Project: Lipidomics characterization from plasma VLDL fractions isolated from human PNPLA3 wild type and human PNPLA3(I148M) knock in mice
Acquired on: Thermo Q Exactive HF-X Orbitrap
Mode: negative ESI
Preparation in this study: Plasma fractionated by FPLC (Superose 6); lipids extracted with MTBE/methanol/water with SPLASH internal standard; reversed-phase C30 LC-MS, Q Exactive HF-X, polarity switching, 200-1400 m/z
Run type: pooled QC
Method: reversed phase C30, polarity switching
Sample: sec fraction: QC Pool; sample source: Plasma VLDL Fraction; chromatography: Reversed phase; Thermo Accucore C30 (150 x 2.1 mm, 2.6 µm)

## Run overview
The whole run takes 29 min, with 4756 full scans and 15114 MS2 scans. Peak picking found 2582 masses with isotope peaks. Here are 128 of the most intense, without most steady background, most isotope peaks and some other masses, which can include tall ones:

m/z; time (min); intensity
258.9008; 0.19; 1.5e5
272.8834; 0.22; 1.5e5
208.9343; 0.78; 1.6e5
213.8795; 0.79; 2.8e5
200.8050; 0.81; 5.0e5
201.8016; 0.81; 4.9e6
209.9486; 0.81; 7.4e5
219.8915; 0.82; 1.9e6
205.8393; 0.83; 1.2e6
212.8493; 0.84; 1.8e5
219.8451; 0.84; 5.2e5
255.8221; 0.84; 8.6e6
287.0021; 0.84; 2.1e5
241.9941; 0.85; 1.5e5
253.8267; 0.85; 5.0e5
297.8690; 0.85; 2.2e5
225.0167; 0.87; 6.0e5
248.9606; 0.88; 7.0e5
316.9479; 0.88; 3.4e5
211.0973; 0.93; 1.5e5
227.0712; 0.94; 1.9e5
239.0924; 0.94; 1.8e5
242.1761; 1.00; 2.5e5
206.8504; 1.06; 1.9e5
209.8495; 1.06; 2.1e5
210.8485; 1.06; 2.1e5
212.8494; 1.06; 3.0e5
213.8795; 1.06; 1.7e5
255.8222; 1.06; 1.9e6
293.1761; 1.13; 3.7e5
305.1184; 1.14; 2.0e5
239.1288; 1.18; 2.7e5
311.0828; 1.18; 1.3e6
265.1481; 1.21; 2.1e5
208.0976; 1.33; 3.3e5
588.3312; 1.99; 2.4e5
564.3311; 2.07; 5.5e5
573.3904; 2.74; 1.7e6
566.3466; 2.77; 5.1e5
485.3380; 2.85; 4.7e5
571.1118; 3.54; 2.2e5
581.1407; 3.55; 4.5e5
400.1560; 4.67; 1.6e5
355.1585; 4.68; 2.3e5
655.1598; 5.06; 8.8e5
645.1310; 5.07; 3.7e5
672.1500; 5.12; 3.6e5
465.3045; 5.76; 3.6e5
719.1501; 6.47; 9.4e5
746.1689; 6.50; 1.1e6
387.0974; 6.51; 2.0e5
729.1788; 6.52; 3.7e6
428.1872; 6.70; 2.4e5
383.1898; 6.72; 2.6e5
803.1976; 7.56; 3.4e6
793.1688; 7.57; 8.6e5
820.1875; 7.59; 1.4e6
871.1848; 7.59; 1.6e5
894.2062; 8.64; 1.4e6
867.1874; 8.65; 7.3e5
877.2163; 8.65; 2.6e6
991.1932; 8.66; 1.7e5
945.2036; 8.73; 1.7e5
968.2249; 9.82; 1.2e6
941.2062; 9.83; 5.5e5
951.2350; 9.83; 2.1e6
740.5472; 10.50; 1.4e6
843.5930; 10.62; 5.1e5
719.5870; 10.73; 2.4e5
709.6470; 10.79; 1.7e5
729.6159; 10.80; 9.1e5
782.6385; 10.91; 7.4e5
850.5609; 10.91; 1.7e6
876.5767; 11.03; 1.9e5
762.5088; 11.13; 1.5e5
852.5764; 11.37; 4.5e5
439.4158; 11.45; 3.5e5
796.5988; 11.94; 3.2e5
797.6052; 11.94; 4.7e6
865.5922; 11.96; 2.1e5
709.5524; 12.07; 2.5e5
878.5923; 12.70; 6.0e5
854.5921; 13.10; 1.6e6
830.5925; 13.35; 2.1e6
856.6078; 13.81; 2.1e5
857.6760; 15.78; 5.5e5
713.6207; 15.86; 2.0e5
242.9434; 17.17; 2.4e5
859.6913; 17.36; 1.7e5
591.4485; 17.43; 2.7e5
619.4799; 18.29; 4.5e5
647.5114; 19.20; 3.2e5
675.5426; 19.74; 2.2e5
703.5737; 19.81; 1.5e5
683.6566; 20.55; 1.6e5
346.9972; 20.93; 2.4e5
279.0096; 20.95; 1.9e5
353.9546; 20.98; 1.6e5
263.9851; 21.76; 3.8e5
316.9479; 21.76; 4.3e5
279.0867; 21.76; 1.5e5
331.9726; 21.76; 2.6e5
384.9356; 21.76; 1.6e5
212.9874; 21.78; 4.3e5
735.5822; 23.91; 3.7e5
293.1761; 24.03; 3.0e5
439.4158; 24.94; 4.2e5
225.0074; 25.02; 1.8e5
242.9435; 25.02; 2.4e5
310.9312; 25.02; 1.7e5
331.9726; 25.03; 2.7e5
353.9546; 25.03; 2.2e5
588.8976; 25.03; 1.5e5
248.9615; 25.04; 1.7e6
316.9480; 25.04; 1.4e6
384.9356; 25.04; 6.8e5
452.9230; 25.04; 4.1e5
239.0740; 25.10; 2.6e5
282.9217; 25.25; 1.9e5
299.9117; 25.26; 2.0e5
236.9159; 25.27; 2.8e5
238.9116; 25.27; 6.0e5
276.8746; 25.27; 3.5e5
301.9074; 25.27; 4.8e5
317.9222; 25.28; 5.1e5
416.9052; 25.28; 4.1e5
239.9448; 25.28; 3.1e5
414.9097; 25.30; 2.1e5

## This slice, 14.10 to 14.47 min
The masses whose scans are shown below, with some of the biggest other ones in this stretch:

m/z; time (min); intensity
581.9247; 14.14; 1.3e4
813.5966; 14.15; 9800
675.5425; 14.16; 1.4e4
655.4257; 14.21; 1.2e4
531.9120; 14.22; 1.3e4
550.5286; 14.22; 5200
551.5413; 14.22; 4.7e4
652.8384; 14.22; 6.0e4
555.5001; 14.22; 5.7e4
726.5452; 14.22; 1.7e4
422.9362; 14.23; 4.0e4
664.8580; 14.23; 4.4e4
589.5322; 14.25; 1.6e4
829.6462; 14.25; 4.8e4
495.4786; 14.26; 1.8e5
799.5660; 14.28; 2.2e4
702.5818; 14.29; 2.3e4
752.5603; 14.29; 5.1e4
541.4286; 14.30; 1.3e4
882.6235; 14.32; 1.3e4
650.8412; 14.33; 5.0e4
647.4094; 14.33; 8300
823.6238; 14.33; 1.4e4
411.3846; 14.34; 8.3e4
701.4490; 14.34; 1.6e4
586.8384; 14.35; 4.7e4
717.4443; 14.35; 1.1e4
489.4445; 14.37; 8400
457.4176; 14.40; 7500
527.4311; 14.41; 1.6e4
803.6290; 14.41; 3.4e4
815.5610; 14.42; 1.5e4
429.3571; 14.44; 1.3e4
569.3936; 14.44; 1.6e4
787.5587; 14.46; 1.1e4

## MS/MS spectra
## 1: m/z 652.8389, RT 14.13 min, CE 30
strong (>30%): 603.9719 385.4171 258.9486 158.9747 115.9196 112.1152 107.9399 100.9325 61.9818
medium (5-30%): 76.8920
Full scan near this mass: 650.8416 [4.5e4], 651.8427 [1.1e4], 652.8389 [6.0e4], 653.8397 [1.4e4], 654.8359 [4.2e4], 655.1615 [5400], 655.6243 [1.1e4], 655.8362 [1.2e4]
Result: Likely inorganic or metal-containing ion. Estimated probability 0.65.

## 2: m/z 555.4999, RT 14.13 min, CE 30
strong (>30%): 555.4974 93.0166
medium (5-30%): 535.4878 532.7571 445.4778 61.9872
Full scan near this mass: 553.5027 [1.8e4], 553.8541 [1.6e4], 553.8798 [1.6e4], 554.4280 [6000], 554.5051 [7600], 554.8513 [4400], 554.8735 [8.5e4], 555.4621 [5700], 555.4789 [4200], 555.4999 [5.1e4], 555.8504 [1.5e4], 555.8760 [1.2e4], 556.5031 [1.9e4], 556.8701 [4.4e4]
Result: Ion formula probably C34H67O5-. This ion alone may not settle the call.

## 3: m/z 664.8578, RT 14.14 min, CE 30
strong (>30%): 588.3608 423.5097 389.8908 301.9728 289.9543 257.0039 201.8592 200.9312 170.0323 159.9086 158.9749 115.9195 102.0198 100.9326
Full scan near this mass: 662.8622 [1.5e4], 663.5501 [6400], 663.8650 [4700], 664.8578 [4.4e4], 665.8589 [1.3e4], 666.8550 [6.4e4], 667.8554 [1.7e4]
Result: Likely inorganic or metal-containing ion. Estimated probability 0.65.

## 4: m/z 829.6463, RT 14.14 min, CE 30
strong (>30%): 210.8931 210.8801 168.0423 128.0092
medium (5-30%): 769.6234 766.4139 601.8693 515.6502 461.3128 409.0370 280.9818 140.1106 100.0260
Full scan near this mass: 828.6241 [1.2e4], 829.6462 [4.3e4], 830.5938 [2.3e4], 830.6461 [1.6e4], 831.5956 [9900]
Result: Lipid: SM 40:2;O2 (C45H89N2O6P, [M+HCOO]-).
Fragment ions:
- 769.6234: C44H86N2O6P- (C2H4O2 lost)
- 461.3128: C23H46N2O5P-
- 168.0423: C4H11NO4P-

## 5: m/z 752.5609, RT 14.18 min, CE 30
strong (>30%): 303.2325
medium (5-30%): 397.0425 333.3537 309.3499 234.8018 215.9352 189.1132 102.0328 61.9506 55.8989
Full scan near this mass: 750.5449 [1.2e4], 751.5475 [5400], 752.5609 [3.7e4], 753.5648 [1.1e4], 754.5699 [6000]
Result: Ion formula probably C43H79NO7P-.
Fragment ions:
- 303.2325: C20H31O2-
- 189.1132: C9H17O4-

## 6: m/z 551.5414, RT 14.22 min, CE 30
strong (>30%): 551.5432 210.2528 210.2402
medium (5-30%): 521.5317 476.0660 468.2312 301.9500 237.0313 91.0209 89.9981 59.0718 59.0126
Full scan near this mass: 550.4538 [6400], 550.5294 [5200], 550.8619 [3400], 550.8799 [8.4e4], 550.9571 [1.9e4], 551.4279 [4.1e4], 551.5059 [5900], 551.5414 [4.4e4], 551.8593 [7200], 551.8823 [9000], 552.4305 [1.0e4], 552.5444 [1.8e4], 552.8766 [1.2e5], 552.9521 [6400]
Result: The ion is C36H71O3-. This scan alone may not settle the call. Some main peaks are unassigned, so the spectrum may be mixed. The spectrum may be mixed.

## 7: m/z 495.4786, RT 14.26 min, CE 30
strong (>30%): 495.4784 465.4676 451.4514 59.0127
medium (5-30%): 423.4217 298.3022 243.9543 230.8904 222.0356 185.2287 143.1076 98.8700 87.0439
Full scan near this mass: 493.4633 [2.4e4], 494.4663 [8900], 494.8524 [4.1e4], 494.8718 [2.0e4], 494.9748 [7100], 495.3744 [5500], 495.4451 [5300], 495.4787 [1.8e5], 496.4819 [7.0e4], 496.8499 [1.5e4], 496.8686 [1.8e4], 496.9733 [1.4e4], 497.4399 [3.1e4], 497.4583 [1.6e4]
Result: The ion is C32H63O3-.

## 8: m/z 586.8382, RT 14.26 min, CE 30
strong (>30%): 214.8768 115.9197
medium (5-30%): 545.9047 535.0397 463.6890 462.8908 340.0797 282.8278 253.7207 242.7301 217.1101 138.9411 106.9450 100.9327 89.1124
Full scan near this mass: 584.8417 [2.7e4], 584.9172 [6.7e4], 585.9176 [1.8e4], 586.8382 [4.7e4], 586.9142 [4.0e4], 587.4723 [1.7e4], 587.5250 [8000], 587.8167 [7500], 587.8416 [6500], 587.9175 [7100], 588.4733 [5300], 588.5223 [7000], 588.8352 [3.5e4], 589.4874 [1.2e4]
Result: Likely inorganic or metal-containing ion. Estimated probability 0.65.

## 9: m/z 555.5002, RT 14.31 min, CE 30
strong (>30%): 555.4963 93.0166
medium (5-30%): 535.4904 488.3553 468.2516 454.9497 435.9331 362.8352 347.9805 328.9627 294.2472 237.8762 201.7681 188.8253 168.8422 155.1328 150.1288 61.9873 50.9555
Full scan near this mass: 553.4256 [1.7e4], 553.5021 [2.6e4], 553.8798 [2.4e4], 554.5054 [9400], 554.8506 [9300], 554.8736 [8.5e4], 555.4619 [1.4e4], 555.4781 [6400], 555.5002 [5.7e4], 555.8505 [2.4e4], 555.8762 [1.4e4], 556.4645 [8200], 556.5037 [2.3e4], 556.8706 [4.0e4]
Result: Ion formula probably C34H67O5-. This ion alone may not settle the call. The spectrum may be mixed.

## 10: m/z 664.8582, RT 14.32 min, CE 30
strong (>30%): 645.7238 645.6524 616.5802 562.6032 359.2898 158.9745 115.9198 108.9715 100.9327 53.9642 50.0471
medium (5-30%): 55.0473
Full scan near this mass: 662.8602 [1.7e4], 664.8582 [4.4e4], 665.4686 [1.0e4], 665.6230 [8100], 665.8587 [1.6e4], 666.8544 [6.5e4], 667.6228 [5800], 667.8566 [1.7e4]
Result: Likely inorganic or metal-containing ion. Estimated probability 0.65.

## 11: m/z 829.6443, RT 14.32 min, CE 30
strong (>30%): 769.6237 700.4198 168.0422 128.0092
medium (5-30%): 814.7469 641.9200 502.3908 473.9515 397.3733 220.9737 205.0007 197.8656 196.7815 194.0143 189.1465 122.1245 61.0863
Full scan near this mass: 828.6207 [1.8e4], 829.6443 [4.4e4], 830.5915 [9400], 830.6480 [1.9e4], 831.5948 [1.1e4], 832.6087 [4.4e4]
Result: SM 40:2;O2, C45H89N2O6P, [M+HCOO]-; sphingomyelin by its class-specific fragments.
Fragment ions:
- 769.6237: C44H86N2O6P- (C2H4O2 lost)
- 205.0007: C5H6N2O5P-
- 194.0143: C9H7O3P-•
- 168.0422: C4H11NO4P-

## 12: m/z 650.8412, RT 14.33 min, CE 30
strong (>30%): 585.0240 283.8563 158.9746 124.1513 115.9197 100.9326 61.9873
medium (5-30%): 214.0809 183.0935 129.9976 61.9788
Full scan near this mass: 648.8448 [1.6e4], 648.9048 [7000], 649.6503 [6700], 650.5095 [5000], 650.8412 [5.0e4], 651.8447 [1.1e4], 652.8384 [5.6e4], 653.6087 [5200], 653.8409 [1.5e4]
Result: Likely inorganic or metal-containing ion. Estimated probability 0.65.

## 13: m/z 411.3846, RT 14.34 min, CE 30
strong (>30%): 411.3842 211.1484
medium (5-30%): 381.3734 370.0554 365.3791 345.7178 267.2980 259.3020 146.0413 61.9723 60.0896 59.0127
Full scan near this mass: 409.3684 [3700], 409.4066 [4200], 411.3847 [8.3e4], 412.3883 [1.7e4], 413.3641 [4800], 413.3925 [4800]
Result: Ion formula probably C26H51O3-.

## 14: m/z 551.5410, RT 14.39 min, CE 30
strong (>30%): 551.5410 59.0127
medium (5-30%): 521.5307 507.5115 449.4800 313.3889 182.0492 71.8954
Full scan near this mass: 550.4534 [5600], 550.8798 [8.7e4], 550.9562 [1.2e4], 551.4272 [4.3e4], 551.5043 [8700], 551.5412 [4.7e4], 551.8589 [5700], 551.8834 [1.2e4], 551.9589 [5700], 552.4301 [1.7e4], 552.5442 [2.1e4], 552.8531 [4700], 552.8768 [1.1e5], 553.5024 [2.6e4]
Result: The ion is C36H71O3-. The spectrum may be mixed.

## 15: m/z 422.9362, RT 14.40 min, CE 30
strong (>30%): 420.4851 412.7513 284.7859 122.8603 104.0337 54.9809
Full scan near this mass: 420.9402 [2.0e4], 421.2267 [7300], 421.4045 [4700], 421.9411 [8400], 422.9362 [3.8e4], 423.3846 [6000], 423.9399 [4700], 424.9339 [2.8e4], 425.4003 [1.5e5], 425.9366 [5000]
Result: Likely inorganic or metal-containing ion. Estimated probability 0.65.

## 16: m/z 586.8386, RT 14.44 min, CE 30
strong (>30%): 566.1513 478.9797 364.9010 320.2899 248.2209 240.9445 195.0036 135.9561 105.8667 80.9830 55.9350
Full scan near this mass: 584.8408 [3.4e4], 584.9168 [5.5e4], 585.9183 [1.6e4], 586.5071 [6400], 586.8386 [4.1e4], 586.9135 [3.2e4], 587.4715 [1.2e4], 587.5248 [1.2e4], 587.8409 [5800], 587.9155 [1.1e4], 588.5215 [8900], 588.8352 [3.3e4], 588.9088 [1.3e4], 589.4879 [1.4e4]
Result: Likely inorganic or metal-containing ion. Estimated probability 0.65.

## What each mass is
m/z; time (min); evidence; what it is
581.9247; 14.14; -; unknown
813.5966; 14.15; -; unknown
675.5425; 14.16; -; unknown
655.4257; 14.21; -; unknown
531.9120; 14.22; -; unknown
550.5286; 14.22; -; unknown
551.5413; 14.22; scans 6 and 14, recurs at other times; probably C36H71O3- (the spectrum may be mixed) (perhaps background, or a peak's tail)
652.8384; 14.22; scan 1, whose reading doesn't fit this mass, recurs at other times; unknown (perhaps background, or a peak's tail)
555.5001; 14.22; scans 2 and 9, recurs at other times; tentatively C34H67O5- (perhaps background, or a peak's tail)
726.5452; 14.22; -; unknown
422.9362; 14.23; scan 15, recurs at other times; probably an inorganic or metal-containing ion (perhaps background, or a peak's tail)
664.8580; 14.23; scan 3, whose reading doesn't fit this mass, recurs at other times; unknown (perhaps background, or a peak's tail)
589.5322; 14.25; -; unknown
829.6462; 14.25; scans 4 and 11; SM 40:2;O2, C45H89N2O6P [M+HCOO]-
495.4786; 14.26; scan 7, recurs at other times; probably C32H63O3- (perhaps background, or a peak's tail)
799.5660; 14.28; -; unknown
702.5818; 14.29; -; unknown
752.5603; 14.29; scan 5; tentatively C43H79NO7P-
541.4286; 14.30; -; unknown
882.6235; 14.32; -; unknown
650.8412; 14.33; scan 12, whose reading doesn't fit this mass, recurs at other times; unknown (perhaps background, or a peak's tail)
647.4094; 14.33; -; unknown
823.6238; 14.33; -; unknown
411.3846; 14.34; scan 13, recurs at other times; tentatively C26H51O3- (perhaps background, or a peak's tail)
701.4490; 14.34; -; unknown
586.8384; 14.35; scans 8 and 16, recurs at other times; probably an inorganic or metal-containing ion (perhaps background, or a peak's tail)
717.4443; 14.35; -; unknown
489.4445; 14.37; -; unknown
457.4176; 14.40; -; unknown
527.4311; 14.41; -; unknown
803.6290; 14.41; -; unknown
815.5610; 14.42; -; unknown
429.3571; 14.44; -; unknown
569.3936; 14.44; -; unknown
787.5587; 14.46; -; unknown